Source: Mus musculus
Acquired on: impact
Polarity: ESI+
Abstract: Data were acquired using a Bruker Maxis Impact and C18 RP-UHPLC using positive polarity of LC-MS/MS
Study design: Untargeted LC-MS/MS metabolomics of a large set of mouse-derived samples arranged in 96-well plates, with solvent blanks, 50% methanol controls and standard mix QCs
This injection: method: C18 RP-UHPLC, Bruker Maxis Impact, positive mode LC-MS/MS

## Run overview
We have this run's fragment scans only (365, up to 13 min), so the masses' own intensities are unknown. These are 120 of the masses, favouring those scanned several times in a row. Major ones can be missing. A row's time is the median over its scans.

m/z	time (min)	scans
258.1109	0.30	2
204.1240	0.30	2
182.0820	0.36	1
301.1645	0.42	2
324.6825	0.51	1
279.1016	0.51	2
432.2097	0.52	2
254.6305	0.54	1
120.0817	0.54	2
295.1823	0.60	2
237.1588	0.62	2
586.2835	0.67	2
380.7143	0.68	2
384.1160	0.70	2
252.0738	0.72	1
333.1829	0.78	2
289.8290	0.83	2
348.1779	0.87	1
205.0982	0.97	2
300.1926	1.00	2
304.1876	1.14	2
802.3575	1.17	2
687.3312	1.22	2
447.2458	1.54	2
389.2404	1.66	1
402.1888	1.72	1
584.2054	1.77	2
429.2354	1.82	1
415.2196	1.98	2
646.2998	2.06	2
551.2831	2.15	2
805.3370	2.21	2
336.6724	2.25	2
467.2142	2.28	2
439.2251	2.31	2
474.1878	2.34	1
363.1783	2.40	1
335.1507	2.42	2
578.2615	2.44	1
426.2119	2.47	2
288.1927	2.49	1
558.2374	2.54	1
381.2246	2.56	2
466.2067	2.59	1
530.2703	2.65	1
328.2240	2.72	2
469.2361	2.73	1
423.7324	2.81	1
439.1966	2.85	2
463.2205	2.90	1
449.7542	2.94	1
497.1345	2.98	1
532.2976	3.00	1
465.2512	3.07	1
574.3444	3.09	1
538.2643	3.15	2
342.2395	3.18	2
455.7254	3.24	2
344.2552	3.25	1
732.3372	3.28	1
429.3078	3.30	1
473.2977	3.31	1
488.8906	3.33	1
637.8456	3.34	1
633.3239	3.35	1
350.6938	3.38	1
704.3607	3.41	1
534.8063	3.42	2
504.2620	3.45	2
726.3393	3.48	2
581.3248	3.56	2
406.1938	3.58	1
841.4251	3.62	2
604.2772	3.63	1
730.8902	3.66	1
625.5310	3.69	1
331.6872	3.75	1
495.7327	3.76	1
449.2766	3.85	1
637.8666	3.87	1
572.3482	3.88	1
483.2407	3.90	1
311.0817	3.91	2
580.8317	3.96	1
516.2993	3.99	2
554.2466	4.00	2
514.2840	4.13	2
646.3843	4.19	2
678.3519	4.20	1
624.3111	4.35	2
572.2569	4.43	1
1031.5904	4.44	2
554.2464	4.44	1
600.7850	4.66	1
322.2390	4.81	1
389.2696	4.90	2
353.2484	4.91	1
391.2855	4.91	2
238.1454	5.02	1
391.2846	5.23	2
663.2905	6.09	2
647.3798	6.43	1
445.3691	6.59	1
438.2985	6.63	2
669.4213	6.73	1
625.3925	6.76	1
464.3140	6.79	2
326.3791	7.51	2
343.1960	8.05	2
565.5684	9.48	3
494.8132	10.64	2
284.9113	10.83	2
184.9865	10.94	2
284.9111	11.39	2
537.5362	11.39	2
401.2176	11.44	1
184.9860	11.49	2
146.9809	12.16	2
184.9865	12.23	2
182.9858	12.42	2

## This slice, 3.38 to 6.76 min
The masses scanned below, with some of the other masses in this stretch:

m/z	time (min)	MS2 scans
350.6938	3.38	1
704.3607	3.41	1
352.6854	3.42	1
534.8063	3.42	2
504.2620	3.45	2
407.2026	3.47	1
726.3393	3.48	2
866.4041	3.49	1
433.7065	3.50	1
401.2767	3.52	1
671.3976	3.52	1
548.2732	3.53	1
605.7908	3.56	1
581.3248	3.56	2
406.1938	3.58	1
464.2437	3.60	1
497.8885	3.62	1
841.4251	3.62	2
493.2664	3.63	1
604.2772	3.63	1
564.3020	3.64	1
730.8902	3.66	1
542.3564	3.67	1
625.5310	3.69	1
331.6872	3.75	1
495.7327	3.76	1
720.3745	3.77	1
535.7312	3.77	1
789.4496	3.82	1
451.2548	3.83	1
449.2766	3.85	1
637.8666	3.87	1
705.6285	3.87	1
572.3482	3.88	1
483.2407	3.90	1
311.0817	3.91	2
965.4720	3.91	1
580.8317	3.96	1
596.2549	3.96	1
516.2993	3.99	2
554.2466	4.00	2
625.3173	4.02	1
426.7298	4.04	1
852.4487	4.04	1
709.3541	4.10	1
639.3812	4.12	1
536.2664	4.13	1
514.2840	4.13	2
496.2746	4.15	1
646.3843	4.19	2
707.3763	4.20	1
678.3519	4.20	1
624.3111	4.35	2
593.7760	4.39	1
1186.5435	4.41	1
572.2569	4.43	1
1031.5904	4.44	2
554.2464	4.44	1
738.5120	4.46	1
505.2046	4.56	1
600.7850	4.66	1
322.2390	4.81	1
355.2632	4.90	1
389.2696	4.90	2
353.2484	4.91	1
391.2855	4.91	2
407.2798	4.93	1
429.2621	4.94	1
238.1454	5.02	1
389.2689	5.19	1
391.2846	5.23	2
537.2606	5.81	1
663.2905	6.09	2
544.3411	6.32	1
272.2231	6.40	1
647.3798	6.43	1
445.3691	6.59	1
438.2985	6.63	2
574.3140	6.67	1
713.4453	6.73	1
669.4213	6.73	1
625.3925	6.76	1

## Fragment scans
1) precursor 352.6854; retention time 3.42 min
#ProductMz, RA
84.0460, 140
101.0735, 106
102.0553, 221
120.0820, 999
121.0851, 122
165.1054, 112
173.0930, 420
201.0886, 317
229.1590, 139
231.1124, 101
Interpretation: Low-mass fragments fit 102.0553 C4H8NO2+. No formula scored well. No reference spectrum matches.

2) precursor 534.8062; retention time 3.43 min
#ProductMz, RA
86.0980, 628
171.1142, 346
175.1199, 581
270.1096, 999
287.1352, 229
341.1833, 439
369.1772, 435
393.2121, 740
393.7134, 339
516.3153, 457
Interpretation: Low-mass fragments fit 86.0980 C5H12N+. Often a marker: 86.0980 (leucine or isoleucine immonium); isomers are possible. No formula scored well. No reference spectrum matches.

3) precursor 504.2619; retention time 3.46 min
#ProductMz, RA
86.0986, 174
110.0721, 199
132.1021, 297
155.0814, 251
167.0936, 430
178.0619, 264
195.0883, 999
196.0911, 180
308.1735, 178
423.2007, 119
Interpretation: No formula scored well. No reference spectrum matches.

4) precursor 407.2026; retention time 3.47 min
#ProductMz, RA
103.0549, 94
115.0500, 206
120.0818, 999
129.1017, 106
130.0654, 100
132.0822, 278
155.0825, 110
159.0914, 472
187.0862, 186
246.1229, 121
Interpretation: Low-mass fragments fit 132.0822 C9H10N+, 130.0654 C9H8N+, 115.0500 C4H7N2O2+, 103.0549 C8H7+. No formula scored well. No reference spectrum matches.

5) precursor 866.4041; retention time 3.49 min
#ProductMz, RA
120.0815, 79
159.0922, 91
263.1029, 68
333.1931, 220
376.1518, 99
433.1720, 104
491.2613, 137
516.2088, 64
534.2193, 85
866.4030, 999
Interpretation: Tentative composition C41H56N9O12+. Confidence 0.64.
Fragment ions:
866.4030 precursor
159.0922 C10H11N2+

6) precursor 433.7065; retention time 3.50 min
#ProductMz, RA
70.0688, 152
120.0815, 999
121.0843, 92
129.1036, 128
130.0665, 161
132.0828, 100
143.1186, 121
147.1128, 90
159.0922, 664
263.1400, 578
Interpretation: Low-mass fragments fit 159.0922 C10H11N2+, 147.1128 C6H15N2O2+, 130.0665 C9H8N+, 129.1036 C6H13N2O+. Often a marker: 159.0922 (tryptophan immonium), 130.0665 (indole methylene); isomers are possible. No formula scored well. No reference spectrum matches.

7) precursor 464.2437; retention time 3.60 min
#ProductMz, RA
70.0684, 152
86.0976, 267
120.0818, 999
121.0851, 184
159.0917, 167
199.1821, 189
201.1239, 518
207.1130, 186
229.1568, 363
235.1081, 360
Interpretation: Low-mass fragments fit 86.0976 C5H12N+. Often a marker: 86.0976 (leucine or isoleucine immonium); isomers are possible. No formula scored well. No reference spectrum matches.

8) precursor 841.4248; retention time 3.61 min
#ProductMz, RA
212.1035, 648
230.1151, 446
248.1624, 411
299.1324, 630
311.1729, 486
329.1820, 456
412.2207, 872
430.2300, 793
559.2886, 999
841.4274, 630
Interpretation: No formula scored well. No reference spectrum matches.

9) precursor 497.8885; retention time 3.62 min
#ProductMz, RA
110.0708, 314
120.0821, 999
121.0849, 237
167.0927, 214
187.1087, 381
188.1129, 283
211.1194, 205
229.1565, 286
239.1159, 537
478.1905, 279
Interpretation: No formula scored well. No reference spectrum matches.

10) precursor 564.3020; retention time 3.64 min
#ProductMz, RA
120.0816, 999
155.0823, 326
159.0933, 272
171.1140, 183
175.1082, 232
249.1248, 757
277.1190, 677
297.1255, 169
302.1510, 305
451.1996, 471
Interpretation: Ion C27H42N5O8+, likely [M+H]+ of C27H41N5O8; structure open. A better scan would help confirm this. Confidence 0.86.
Fragment ions:
451.1996 C24H27N4O5+
302.1510 C16H20N3O3+
297.1255 C17H17N2O3+
277.1190 C14H17N2O4+
249.1248 C13H17N2O3+
175.1082 C7H15N2O3+
171.1140 C8H15N2O2+
159.0933 C10H11N2+
155.0823 C7H11N2O2+
Chance of each structure for C27H41N5O8 [M+H]+:
CC(C)CC(NC(=O)C(CCC(=O)O)NC(=O)C(N)Cc1ccccc1)C(=O)NCC(=O)NC(C(=O)O)C(C)C (in silico) (0.10)
something else (0.90)

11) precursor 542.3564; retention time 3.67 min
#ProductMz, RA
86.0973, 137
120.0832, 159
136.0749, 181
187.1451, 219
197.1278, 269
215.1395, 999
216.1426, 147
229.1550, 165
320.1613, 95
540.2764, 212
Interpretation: Ion C26H48N5O7+, likely [M+H]+ of C26H47N5O7; structure open. Confidence 0.86.
Fragment ions:
229.1550 C11H21N2O3+
215.1395 C10H19N2O3+
197.1278 C8H15N5O+•
187.1451 C9H19N2O2+
86.0973 C5H12N+

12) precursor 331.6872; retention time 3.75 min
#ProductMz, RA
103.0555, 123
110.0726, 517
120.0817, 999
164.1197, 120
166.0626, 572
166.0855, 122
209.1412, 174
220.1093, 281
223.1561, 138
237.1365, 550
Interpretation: Low-mass fragments fit 103.0555 C8H7+. No formula scored well. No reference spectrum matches.

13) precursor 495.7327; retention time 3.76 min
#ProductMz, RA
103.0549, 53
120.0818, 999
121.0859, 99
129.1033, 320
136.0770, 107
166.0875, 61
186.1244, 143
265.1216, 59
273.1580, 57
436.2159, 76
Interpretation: Low-mass fragments fit 136.0770 C8H10NO+, 129.1033 C6H13N2O+, 103.0549 C8H7+. No formula scored well. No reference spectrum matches.

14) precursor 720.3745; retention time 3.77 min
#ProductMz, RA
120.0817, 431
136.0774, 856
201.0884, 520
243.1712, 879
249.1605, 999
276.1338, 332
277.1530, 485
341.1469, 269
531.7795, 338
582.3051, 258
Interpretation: Low-mass fragments fit 136.0774 C8H10NO+. Often a marker: 136.0774 (tyrosine immonium); isomers are possible. No formula scored well. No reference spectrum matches.

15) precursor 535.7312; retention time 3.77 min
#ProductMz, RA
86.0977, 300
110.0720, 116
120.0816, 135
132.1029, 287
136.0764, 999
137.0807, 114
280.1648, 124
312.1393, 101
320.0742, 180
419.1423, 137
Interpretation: Low-mass fragments fit 86.0977 C5H12N+. Often a marker: 86.0977 (leucine or isoleucine immonium); isomers are possible. No formula scored well. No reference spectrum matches.

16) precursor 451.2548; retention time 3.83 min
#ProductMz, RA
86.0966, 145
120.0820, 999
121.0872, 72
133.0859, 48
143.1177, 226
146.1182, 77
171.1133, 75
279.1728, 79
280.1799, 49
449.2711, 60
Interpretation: Low-mass fragments fit 86.0966 C5H12N+. No formula scored well. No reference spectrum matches.

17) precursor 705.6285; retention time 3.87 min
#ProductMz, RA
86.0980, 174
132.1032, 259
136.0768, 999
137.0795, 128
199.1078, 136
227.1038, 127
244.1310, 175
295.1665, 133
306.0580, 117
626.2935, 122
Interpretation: Low-mass fragments fit 132.1032 C6H14NO2+, 86.0980 C5H12N+. Often a marker: 86.0980 (leucine or isoleucine immonium); isomers are possible. No formula scored well. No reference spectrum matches.

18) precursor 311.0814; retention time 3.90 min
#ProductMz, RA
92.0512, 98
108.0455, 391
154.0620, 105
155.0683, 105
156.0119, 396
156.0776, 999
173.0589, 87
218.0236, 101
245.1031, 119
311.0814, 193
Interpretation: Likely Sulfadimethoxine, COc1cc(NS(=O)(=O)c2ccc(N)cc2)nc(OC)n1 (C12H14N4O4S, [M+H]+). Confidence 0.79.
Fragment ions:
311.0814 precursor
245.1031 C12H13N4O2+ (H2O2S lost)
218.0236 C6H8N3O4S+ from *S(=O)(=O)Nc1cc(OC)nc(OC)n1
156.0776 C6H10N3O2+ from *Nc1cc(OC)nc(OC)n1
156.0119 C6H6NO2S+ from *S(=O)(=O)c1ccc(N)cc1
154.0620 C6H8N3O2+ from *Nc1cc(OC)nc(OC)n1
108.0455 C6H6NO+
Chance of each structure for C12H14N4O4S [M+H]+:
Sulfadimethoxine, COc1cc(NS(=O)(=O)c2ccc(N)cc2)nc(OC)n1 (0.79)
sulphamoprine, COc1cc(OC)nc(NS(=O)(=O)c2ccc(N)cc2)n1 (0.09)
Sulfadoxine, COc1ncnc(NS(=O)(=O)c2ccc(N)cc2)c1OC (0.05)
something else (0.07)

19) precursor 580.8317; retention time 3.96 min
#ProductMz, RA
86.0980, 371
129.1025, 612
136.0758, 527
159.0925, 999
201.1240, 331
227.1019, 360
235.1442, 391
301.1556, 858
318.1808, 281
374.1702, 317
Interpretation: Low-mass fragments fit 159.0925 C10H11N2+, 86.0980 C5H12N+. Often a marker: 159.0925 (tryptophan immonium), 86.0980 (leucine or isoleucine immonium); isomers are possible. No formula scored well. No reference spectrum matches.

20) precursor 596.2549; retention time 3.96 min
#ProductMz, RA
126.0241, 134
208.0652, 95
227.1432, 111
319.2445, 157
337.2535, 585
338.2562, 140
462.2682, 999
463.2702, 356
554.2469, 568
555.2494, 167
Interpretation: [M+H]+ of C26H45NO10S2; a weak lead is 3-Sulfocholyltaurine, CC(CCC(=O)NCCS(=O)(=O)O)C1CCC2C3C(O)CC4CC(OS(=O)(=O)O)CCC4(C)C3CC(O)C12C or something close to it. Confidence 0.52.
Fragment ions:
554.2469 C24H44NO9S2+ (C2H2O lost)
337.2535 C24H33O+
319.2445 C24H31+
227.1432 C16H19O+
208.0652 C7H14NO4S+
Chance of each structure for C26H45NO10S2 [M+H]+:
3-Sulfocholyltaurine, CC(CCC(=O)NCCS(=O)(=O)O)C1CCC2C3C(O)CC4CC(OS(=O)(=O)O)CCC4(C)C3CC(O)C12C (0.40)
CC(CCC(=O)NCCS(=O)(=O)O)C1CCC2C3C(OS(=O)(=O)O)CC4CC(O)CCC4(C)C3CC(O)C12C (0.13)
CC(CCC(=O)NCCS(=O)(=O)O)C1CCC2C3C(OS(=O)(=O)O)C(O)C4CC(O)CCC4(C)C3CCC12C (0.06)
something else (0.41)

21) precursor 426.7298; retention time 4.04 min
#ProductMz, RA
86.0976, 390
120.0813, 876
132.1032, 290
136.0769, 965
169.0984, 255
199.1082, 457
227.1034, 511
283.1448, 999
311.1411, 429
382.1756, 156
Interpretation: Low-mass fragments fit 136.0769 C8H10NO+, 132.1032 C6H14NO2+, 86.0976 C5H12N+. Often a marker: 136.0769 (tyrosine immonium), 86.0976 (leucine or isoleucine immonium); isomers are possible. No formula scored well. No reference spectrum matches.

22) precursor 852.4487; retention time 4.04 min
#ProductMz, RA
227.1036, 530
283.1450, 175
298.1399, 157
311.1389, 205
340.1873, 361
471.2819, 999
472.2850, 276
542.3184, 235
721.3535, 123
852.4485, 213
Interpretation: Tentative composition C43H62N7O11+. Confidence 0.69.
Fragment ions:
852.4485 precursor
340.1873 C16H26N3O5+
283.1450 C17H19N2O2+

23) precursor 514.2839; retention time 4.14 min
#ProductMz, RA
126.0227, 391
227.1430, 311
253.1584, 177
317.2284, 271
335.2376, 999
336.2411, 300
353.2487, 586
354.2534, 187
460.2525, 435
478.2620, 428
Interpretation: Likely 7-oxo-taurodeoxycholate, CC(CCC(=O)NCCS(=O)(=O)O)C1CCC2C3C(=O)CC4CC(O)CCC4(C)C3CC(O)C12C (C26H43NO7S, [M+H]+). Confidence 0.70. Class: Steroids and steroid derivatives.
Fragment ions:
478.2620 C26H40NO5S+ (2 H2O lost)
460.2525 C26H38NO4S+ (3 H2O lost)
353.2487 C24H33O2+
335.2376 C24H31O+
317.2284 C24H29+
253.1584 C18H21O+
227.1430 C16H19O+
126.0227 C2H8NO3S+
Chance of each structure for C26H43NO7S [M+H]+:
7-oxo-taurodeoxycholate, CC(CCC(=O)NCCS(=O)(=O)O)C1CCC2C3C(=O)CC4CC(O)CCC4(C)C3CC(O)C12C (0.70)
something else (0.30)

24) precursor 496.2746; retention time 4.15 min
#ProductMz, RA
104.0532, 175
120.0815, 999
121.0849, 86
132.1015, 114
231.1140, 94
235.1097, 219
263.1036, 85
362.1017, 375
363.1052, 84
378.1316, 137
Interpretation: Tentative composition C26H42NO6S+. A better scan would help confirm this. Confidence 0.88.
Fragment ions:
132.1015 C6H14NO2+
104.0532 C4H10NS+

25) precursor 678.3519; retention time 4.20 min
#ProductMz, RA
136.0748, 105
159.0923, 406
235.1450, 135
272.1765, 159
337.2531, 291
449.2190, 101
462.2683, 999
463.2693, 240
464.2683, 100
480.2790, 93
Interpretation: [M+H]+ of C32H55NO12S; a weak lead is CC(CCC(=O)NCCS(=O)(=O)O)C1CCC2C3C(O)CC4CC(OC5OC(CO)C(O)C(O)C5O)CCC4(C)C3CC(O)C12C or something close to it. Confidence 0.52.
Fragment ions:
337.2531 C24H33O+
Chance of each structure for C32H55NO12S [M+H]+:
CC(CCC(=O)NCCS(=O)(=O)O)C1CCC2C3C(O)CC4CC(OC5OC(CO)C(O)C(O)C5O)CCC4(C)C3CC(O)C12C (0.18)
something else (0.82)

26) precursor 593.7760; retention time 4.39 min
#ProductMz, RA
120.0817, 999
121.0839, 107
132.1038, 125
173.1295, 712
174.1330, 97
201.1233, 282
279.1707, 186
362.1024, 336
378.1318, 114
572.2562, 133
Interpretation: No formula scored well. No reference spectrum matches.

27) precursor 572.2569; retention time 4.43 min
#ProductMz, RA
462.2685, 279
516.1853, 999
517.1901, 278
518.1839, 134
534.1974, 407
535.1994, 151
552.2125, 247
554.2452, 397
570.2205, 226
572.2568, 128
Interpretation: Losses from the precursor: H2O to 554.2452. Ranked ion formulas (unconfirmed): C36H34N3O4+, score 0.14. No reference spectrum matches.

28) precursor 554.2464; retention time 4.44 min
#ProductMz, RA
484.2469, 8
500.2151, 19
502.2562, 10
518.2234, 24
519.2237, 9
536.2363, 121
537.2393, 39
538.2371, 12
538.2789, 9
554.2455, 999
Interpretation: Losses from the precursor: H2O to 536.2363, 3 H2O to 500.2151. No formula scored well. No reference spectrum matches.

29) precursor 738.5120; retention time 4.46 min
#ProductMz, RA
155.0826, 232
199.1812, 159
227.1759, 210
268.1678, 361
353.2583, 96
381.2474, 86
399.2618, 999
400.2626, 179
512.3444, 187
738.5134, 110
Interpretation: Ion C37H68N7O8+, likely [M+H]+ of C37H67N7O8; structure open. Confidence 0.86.
Fragment ions:
738.5134 precursor
399.2618 C19H35N4O5+
381.2474 C14H33N6O6+
268.1678 C13H22N3O3+
227.1759 C12H23N2O2+
199.1812 C11H23N2O+
155.0826 C7H11N2O2+

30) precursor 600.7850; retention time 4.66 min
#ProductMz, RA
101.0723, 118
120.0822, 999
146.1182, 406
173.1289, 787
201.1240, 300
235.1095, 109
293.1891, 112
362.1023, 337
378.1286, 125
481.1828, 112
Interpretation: Low-mass fragments fit 101.0723 C4H9N2O+. No formula scored well. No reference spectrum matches.

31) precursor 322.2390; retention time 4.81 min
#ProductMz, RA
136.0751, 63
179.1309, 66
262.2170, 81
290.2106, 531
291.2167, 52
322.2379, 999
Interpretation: The ion is C19H32NO3+. A better scan would help confirm this.

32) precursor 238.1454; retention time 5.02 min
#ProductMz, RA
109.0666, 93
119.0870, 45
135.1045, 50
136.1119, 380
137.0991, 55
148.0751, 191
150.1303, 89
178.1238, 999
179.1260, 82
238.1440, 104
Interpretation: Ion C13H20NO3+, likely [M+H]+ of C13H19NO3; structure open. Confidence 0.86.
Fragment ions:
238.1440 precursor
178.1238 C11H16NO+ (C2H4O2 lost)
136.1119 C9H14N+
119.0870 C9H11+

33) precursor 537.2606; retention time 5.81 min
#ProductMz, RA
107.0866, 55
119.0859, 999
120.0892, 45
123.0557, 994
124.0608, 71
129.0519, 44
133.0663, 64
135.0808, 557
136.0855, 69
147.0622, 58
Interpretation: Low-mass fragments fit 119.0859 C9H11+, 107.0866 C8H11+. No formula scored well. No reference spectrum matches.

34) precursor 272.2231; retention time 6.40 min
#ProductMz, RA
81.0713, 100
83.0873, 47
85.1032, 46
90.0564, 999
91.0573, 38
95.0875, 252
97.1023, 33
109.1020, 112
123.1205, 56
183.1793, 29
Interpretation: Ion C15H30NO3+, likely [M+H]+ of C15H29NO3; structure open. A better scan would help confirm this. Confidence 0.90.
Fragment ions:
109.1020 C8H13+
90.0564 C3H8NO2+
81.0713 C6H9+
Chance of each structure for C15H29NO3 [M+H]+:
2-(dodecanoylamino)propanoic acid, CCCCCCCCCCCC(=O)NC(C)C(=O)O (0.11)
N-Dodecanoyl-N-methylglycine, CCCCCCCCCCCC(=O)N(C)CC(=O)O (0.04)
something else (0.85)

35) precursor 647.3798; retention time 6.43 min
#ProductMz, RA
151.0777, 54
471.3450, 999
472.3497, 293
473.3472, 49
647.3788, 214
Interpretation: Ion C34H56NaO10+, likely [M+Na]+ of C34H56O10; structure open. Confidence 0.87.
Fragment ions:
647.3788 precursor
471.3450 C28H48NaO4+

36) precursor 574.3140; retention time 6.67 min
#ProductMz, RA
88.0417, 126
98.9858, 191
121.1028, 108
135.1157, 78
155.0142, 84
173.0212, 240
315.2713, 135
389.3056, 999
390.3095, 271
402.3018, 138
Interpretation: A weak lead: LPS 22:4, C28H48NO9P, [M+H]+. Confidence 0.58.
Fragment ions:
402.3018 C25H40NO3+
389.3056 C25H41O3+
315.2713 C22H35O+
173.0212 C3H10O6P+
121.1028 C9H13+
98.9858 H4O4P+

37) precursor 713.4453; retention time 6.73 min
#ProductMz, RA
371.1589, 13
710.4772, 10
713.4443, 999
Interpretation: Ion C36H66NaO12+, likely [M+Na]+ of C36H66O12; structure open. Another ion of the same compound would help confirm this. Confidence 0.84.
Fragment ions:
713.4443 precursor
371.1589 C14H27O11+

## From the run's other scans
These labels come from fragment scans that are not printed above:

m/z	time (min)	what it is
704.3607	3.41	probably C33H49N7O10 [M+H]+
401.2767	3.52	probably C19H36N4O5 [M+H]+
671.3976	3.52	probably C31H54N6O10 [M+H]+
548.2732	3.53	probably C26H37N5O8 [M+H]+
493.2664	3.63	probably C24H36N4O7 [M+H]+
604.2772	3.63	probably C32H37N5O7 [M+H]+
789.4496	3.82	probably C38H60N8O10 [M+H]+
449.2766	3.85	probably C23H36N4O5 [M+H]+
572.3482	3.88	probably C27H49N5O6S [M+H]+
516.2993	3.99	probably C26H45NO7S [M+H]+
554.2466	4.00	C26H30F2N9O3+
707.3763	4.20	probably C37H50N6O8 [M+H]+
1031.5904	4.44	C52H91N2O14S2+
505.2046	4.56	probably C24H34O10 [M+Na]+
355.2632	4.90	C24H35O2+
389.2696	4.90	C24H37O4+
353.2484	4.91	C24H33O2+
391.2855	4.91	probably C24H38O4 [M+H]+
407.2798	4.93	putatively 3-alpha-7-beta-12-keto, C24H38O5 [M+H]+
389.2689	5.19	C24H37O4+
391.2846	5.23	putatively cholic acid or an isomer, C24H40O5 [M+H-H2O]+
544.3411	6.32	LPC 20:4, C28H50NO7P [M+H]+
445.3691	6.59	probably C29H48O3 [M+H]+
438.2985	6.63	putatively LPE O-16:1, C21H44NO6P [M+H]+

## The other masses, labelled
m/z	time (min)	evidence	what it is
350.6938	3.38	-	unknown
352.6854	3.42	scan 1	unknown
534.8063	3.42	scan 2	unknown
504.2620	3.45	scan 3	unknown
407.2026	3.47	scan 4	unknown
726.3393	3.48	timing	probably [M+Na]+ of the molecule that gives 704.3607 (C33H49N7O10)
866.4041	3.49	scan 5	tentatively C41H56N9O12+
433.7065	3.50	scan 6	unknown
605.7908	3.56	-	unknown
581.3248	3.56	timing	probably [M+NH4]+ of the molecule that gives 564.3020 (C27H41N5O8)
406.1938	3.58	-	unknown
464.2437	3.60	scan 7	unknown
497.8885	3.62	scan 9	unknown
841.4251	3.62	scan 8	unknown
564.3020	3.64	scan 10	probably C27H41N5O8 [M+H]+
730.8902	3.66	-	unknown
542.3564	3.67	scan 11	probably C26H47N5O7 [M+H]+
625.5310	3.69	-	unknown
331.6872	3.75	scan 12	unknown
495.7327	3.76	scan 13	unknown
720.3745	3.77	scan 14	unknown
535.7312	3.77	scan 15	unknown
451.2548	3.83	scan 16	unknown
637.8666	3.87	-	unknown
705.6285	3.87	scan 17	unknown
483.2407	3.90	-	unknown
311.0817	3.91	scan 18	likely Sulfadimethoxine, C12H14N4O4S [M+H]+, often an added standard
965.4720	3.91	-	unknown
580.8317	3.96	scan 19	unknown
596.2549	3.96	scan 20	tentatively 3-Sulfocholyltaurine or an isomer, C26H45NO10S2 [M+H]+
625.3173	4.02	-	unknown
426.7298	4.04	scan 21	unknown
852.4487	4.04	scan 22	tentatively C43H62N7O11+
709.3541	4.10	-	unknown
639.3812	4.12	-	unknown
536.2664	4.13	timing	probably [M+Na]+ of the molecule that gives 514.2840 (likely 7-oxo-taurodeoxycholate)
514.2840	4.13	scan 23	likely 7-oxo-taurodeoxycholate, C26H43NO7S [M+H]+
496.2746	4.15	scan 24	tentatively C26H42NO6S+
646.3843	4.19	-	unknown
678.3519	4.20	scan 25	tentatively CC(CCC(=O)NCCS(=O)(=O)O)C1CCC2C3C(O)CC4CC(OC5OC(CO)C(O)C(O)C5O)CCC4(C)C3CC(O)C12C or an isomer, C32H55NO12S [M+H]+
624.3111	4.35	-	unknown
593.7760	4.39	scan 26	unknown
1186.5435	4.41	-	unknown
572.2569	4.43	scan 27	unknown
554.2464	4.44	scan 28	unknown
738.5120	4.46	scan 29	probably C37H67N7O8 [M+H]+
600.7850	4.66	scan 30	unknown
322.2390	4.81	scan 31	probably C19H32NO3+
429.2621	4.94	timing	probably [M+Na]+ of the molecule that gives 407.2798 (putatively 3-alpha-7-beta-12-keto)
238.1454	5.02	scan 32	probably C13H19NO3 [M+H]+
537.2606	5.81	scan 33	unknown
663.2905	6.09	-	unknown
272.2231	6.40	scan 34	probably C15H29NO3 [M+H]+
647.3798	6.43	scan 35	probably C34H56O10 [M+Na]+
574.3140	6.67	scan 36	tentatively LPS 22:4, C28H48NO9P [M+H]+
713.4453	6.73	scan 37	probably C36H66O12 [M+Na]+
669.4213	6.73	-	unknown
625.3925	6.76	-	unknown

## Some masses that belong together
- At 3.41 min, 2 masses probably come from one molecule, C33H49N7O10: 704.3607 [M+H]+ and 726.3393 [M+Na]+.
- At 3.64 min, 2 masses probably come from one molecule, C27H41N5O8: 564.3020 [M+H]+ and 581.3248 [M+NH4]+.
- At 4.13 min, 2 masses probably come from one molecule, likely 7-oxo-taurodeoxycholate (C26H43NO7S): 514.2840 [M+H]+ and 536.2664 [M+Na]+.
- At 4.93 min, 2 masses probably come from one molecule, putatively 3-alpha-7-beta-12-keto (C24H38O5): 407.2798 [M+H]+ and 429.2621 [M+Na]+.